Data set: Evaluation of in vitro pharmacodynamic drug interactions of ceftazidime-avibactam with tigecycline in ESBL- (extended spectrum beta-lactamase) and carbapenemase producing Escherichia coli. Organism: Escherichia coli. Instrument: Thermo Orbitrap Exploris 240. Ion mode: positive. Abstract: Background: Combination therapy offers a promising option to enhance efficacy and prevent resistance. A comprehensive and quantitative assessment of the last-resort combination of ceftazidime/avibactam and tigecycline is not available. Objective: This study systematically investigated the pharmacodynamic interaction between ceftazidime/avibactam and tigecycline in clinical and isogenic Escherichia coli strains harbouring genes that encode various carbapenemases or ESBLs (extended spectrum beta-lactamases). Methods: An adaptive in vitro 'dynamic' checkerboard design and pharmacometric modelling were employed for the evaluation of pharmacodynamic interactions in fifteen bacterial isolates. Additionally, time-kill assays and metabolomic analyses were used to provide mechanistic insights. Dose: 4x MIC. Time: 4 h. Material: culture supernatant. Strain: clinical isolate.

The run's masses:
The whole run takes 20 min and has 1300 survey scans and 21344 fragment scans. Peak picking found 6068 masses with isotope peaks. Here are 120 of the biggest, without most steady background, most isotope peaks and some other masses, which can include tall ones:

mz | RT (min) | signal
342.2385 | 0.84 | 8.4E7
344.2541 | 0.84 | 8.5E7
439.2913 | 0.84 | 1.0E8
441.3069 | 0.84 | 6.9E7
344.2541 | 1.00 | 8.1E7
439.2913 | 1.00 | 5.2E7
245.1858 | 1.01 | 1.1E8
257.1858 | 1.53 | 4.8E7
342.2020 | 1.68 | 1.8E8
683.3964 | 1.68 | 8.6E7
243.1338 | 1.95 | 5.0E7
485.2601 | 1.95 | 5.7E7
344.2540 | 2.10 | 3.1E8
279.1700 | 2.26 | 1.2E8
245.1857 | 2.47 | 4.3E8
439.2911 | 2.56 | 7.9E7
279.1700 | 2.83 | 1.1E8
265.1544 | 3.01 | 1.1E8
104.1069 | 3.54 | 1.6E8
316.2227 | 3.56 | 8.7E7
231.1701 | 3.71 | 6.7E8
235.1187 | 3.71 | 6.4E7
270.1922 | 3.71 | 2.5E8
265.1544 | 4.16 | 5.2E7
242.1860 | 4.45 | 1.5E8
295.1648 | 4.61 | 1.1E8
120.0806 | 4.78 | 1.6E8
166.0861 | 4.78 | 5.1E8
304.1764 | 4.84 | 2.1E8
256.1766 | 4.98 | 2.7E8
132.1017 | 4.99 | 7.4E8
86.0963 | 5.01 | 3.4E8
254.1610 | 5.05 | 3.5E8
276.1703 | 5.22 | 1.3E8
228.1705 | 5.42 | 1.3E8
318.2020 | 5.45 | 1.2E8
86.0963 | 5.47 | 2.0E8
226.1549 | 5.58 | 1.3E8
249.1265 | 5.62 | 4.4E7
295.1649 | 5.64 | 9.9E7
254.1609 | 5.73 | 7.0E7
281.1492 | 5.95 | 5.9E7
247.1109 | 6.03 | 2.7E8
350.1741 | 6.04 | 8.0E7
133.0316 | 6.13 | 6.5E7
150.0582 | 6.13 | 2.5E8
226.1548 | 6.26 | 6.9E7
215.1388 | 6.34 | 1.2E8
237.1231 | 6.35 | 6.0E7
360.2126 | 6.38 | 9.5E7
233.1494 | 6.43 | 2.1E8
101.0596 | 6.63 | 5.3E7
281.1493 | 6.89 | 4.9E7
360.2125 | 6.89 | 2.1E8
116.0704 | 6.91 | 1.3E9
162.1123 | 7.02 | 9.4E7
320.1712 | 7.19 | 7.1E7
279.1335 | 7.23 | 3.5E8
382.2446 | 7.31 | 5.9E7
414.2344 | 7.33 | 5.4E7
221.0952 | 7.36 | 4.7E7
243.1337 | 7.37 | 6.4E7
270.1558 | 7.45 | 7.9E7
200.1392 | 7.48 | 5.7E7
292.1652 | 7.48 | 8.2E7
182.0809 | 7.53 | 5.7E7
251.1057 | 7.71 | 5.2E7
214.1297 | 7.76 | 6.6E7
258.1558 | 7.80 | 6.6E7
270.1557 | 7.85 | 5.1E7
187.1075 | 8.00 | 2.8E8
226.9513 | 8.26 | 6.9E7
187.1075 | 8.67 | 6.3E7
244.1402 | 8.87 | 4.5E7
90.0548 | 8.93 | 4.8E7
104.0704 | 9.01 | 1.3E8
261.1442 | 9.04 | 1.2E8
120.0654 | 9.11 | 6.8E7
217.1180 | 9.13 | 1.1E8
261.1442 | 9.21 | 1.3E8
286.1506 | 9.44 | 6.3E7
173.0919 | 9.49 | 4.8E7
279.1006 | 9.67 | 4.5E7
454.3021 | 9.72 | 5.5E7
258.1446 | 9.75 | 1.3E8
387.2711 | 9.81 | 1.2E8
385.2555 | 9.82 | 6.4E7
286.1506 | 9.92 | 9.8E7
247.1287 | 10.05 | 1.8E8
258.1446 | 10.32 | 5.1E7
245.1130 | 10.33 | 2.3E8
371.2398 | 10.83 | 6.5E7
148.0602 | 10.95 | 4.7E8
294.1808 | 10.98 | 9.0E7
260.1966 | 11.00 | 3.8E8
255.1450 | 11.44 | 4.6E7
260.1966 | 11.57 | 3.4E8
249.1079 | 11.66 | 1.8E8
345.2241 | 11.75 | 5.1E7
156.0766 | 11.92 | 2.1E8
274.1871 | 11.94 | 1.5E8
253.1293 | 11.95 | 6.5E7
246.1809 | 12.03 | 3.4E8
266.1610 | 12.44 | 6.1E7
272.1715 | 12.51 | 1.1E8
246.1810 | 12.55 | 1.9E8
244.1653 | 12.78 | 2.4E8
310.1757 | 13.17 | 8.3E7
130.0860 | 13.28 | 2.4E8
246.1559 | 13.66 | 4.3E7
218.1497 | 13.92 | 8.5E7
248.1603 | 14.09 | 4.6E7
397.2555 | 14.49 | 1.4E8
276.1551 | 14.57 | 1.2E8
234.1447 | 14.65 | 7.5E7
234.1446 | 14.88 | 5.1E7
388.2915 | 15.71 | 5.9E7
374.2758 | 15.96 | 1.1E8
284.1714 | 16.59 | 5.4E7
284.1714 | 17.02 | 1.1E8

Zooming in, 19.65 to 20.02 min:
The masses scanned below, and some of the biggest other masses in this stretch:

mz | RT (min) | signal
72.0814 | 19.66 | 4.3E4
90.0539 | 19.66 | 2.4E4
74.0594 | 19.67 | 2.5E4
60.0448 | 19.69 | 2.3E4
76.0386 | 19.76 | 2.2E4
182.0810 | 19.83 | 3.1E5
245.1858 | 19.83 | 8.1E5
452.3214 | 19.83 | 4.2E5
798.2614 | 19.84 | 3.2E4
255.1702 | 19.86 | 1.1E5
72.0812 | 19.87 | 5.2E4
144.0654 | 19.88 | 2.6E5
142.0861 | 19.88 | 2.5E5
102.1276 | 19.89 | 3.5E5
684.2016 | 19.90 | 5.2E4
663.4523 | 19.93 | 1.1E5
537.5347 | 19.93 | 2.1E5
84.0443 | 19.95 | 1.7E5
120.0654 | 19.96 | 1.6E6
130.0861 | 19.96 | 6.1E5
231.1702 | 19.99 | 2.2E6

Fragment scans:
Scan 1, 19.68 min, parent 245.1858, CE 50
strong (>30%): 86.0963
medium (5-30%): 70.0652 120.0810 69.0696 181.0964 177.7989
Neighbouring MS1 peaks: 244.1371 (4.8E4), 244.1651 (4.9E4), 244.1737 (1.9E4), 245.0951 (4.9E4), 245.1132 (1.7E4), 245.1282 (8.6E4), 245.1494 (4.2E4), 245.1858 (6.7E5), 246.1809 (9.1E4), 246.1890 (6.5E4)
Tentatively H-Leu-Ile-OH, CCC(C)C(NC(=O)C(N)CC(C)C)C(=O)O or a related isomer (C12H24N2O3, [M+H]+). Likely class: Carboxylic acids and derivatives.
Annotated peaks: 69.0696 C5H9+ loss of C7H16N2O3; 70.0652 C4H8N+ loss of C8H17NO3; 86.0963 C5H12N+ loss of C7H13NO3; 120.0810 C8H10N+

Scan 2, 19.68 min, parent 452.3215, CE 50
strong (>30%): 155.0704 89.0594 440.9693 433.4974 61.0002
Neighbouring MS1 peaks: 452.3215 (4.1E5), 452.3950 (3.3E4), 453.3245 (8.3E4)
Tentatively Bis[2-(2-butoxyethoxy)ethyl] hexandioate, CCCCOCCOCCOC(=O)CCCCC(=O)OCCOCCOCCCC or a related isomer (C22H42O8, [M+NH4]+).
Candidates for C22H42O8 [M+NH4]+, with the chance of each: Bis[2-(2-butoxyethoxy)ethyl] hexandioate, CCCCOCCOCCOC(=O)CCCCC(=O)OCCOCCOCCCC: 42%; something else: 58%
Annotated peaks: 89.0594 C4H9O2+; 155.0704 C8H11O3+

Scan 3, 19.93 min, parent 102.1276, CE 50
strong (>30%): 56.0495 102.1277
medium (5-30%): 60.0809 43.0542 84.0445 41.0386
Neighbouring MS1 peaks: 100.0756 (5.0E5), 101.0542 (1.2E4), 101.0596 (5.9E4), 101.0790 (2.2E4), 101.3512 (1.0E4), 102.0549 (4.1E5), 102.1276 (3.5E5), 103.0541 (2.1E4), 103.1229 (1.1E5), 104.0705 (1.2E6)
C6H16N+; most likely C6H15N as [M+H]+. No structure assigned. The spectrum may be mixed.

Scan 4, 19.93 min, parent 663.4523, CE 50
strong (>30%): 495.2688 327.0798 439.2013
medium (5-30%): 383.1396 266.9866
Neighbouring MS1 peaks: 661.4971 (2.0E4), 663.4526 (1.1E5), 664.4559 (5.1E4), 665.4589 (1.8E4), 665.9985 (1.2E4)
Composition C42H64O4P+; not identified further.

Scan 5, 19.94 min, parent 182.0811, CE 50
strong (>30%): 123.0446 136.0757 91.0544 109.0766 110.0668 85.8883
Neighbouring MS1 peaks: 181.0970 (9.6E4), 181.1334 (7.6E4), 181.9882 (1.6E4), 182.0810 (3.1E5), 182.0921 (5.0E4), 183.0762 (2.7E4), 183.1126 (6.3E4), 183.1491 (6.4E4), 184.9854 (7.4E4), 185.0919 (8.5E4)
Likely Tyrosine, NC(Cc1ccc(O)cc1)C(=O)O (C9H11NO3, [M+H]+). Likely class: Carboxylic acids and derivatives.
Candidates for C9H11NO3 [M+H]+, with the chance of each: Tyrosine, NC(Cc1ccc(O)cc1)C(=O)O: 87%; something else: 13%
Annotated peaks: 91.0544 C7H7+ benzyl/tropylium; 123.0446 C7H7O2+ loss of C2H5NO; 136.0757 C8H10NO+ tyrosine immonium

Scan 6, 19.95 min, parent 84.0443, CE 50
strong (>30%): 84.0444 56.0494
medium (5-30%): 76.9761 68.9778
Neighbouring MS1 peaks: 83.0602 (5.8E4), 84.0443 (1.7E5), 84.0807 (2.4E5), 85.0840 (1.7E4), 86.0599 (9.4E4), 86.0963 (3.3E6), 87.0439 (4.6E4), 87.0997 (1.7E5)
C4H6NO+; most likely C4H5NO as [M+H]+. No structure assigned. The spectrum may be mixed.
Annotated peaks: 56.0494 C3H6N+ loss of CO; 84.0444 C4H6NO+ precursor

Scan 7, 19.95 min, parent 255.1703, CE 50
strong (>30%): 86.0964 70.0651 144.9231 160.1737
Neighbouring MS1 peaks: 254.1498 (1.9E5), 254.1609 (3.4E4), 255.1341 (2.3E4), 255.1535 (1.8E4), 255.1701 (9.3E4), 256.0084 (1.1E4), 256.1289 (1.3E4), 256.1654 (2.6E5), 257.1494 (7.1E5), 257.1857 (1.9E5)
Best ion formula, uncertain: C13H23N2O3+.
Annotated peaks: 70.0651 C4H8N+ loss of C9H15NO3; 86.0964 C5H12N+ loss of C8H11NO3

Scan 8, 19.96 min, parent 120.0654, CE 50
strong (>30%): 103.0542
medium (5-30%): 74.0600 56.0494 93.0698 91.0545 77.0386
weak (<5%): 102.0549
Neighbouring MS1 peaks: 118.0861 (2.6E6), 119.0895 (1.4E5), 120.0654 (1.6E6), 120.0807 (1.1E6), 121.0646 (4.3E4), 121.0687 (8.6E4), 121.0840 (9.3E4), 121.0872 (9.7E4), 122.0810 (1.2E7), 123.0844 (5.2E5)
Composition C4H10NO3+; not identified further.

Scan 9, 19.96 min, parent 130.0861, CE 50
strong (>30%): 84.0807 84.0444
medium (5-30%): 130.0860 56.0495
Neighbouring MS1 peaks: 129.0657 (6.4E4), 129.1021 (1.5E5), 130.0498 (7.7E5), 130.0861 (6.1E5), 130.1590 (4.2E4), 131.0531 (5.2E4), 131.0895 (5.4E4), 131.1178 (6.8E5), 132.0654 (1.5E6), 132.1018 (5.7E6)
Tentatively Pipecolic acid, O=C(O)C1CCCCN1 (C6H11NO2, [M+H]+). Likely class: Carboxylic acids and derivatives. The spectrum may be mixed.
Candidates for C6H11NO2 [M+H]+, with the chance of each: Pipecolic acid, O=C(O)C1CCCCN1: 70%; something else: 30%
Annotated peaks: 56.0495 C3H6N+ loss of C3H6O2; 84.0444 C4H6NO+ loss of C2H6O; 84.0807 C5H10N+ loss of CH2O2; 130.0860 C6H12NO2+ precursor

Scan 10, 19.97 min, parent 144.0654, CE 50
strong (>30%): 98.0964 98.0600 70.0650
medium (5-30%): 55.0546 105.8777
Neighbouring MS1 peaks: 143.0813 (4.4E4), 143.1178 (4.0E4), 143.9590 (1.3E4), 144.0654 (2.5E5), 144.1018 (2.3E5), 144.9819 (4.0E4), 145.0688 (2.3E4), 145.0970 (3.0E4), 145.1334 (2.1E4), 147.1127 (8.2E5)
C6H10NO3+; most likely C6H9NO3 as [M+H]+. No structure assigned.
Annotated peaks: 55.0546 C4H7+ loss of C2H3NO3; 70.0650 C4H8N+ loss of C2H2O3; 98.0600 C5H8NO+ loss of CH2O2

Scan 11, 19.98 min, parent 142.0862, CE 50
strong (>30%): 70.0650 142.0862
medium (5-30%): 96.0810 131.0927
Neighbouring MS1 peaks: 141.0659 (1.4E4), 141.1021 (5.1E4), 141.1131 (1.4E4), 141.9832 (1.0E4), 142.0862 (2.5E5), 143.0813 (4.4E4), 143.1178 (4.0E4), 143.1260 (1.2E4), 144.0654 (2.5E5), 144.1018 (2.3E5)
C7H12NO2+; most likely C7H11NO2 as [M+H]+. No structure assigned.
Annotated peaks: 70.0650 C4H8N+ loss of C3H4O2; 96.0810 C6H10N+ loss of CH2O2; 142.0862 C7H12NO2+ precursor

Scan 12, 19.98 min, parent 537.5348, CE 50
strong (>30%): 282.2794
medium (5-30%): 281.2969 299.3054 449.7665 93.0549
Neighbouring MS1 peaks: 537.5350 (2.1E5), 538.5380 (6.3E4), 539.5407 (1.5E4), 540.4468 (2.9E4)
Tentatively N-[2-(hexadecanoylamino)ethyl]hexadecanamide, CCCCCCCCCCCCCCCC(=O)NCCNC(=O)CCCCCCCCCCCCCCC or a related isomer (C34H68N2O2, [M+H]+). Likely class: Fatty Acyls.
Candidates for C34H68N2O2 [M+H]+, with the chance of each: N-[2-(hexadecanoylamino)ethyl]hexadecanamide, CCCCCCCCCCCCCCCC(=O)NCCNC(=O)CCCCCCCCCCCCCCC: 42%; something else: 58%
Annotated peaks: 282.2794 C18H36NO+; 299.3054 C18H39N2O+

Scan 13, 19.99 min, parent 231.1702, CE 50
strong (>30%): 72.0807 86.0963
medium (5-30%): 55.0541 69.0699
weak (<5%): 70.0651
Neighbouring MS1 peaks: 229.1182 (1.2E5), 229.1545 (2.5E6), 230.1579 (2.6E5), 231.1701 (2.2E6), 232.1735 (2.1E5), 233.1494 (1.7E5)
Likely Valylleucine, CC(C)CC(NC(=O)C(N)C(C)C)C(=O)O or a close isomer (C11H22N2O3, [M+H]+). Likely class: Carboxylic acids and derivatives.
Candidates for C11H22N2O3 [M+H]+, with the chance of each: Valylleucine, CC(C)CC(NC(=O)C(N)C(C)C)C(=O)O: 29%; ValylIsoleucine, CCC(C)C(NC(=O)C(N)C(C)C)C(=O)O: 4%; something else: 67%
Annotated peaks: 55.0541 C4H7+ loss of C7H16N2O3; 69.0699 C5H9+ loss of C6H14N2O3; 70.0651 C4H8N+ loss of C7H15NO3; 72.0807 C4H10N+ loss of C7H13NO3; 86.0963 C5H12N+ loss of C6H11NO3

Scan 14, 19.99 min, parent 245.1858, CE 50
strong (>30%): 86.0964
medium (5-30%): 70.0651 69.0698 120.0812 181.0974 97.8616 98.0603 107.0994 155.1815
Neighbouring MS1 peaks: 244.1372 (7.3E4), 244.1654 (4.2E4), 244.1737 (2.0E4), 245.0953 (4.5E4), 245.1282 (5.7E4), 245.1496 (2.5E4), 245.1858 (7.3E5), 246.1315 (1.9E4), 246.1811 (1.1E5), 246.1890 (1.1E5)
Tentatively H-Leu-Ile-OH, CCC(C)C(NC(=O)C(N)CC(C)C)C(=O)O or a related isomer (C12H24N2O3, [M+H]+). Likely class: Carboxylic acids and derivatives.
Annotated peaks: 69.0698 C5H9+ loss of C7H16N2O3; 70.0651 C4H8N+ loss of C8H17NO3; 86.0964 C5H12N+ loss of C7H13NO3; 98.0603 C5H8NO+ loss of C7H17NO2; 120.0812 C8H10N+

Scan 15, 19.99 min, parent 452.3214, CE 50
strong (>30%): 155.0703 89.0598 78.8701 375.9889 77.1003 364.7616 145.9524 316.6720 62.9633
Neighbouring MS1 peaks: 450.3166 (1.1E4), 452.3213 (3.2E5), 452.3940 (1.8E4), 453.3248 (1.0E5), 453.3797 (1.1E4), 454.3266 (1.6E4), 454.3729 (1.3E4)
Composition C22H46NO8+; not identified further. This scan alone may not settle the call. Some main peaks are unassigned, so the spectrum may be mixed.

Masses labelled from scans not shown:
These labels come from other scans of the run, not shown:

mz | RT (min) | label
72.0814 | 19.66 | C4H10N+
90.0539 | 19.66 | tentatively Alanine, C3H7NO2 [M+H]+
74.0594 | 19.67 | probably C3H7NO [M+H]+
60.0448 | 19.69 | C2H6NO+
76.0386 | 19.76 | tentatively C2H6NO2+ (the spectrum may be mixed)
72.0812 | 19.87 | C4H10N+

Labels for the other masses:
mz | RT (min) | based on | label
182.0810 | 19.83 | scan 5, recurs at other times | likely Tyrosine, C9H11NO3 [M+H]+ (perhaps background, or a peak's tail)
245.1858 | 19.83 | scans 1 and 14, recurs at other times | tentatively H-Leu-Ile-OH or an isomer, C12H24N2O3 [M+H]+ (perhaps background, or a peak's tail)
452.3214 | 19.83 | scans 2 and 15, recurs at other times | tentatively Bis[2-(2-butoxyethoxy)ethyl] hexandioate or an isomer, C22H42O8 [M+NH4]+, usually a lab contaminant (perhaps background, or a peak's tail)
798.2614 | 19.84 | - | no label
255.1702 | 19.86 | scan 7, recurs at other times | tentatively C13H23N2O3+ (perhaps background, or a peak's tail)
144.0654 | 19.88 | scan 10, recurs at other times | probably C6H9NO3 [M+H]+ (perhaps background, or a peak's tail)
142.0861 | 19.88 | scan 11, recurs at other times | probably C7H11NO2 [M+H]+ (perhaps background, or a peak's tail)
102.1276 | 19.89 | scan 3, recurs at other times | probably C6H15N [M+H]+ (the spectrum may be mixed) (perhaps background, or a peak's tail)
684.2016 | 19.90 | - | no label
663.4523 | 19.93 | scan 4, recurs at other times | probably C42H64O4P+ (perhaps background, or a peak's tail)
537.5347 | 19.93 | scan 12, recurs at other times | tentatively N-[2-(hexadecanoylamino)ethyl]hexadecanamide or an isomer, C34H68N2O2 [M+H]+, usually a lab contaminant (perhaps background, or a peak's tail)
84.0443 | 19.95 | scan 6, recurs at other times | probably C4H5NO [M+H]+ (the spectrum may be mixed) (perhaps background, or a peak's tail)
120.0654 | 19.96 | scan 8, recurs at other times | probably C4H10NO3+ (perhaps background, or a peak's tail)
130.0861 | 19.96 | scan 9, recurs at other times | tentatively Pipecolic acid, C6H11NO2 [M+H]+ (the spectrum may be mixed) (perhaps background, or a peak's tail)
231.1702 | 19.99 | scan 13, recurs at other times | likely Valylleucine or an isomer, C11H22N2O3 [M+H]+ (perhaps background, or a peak's tail)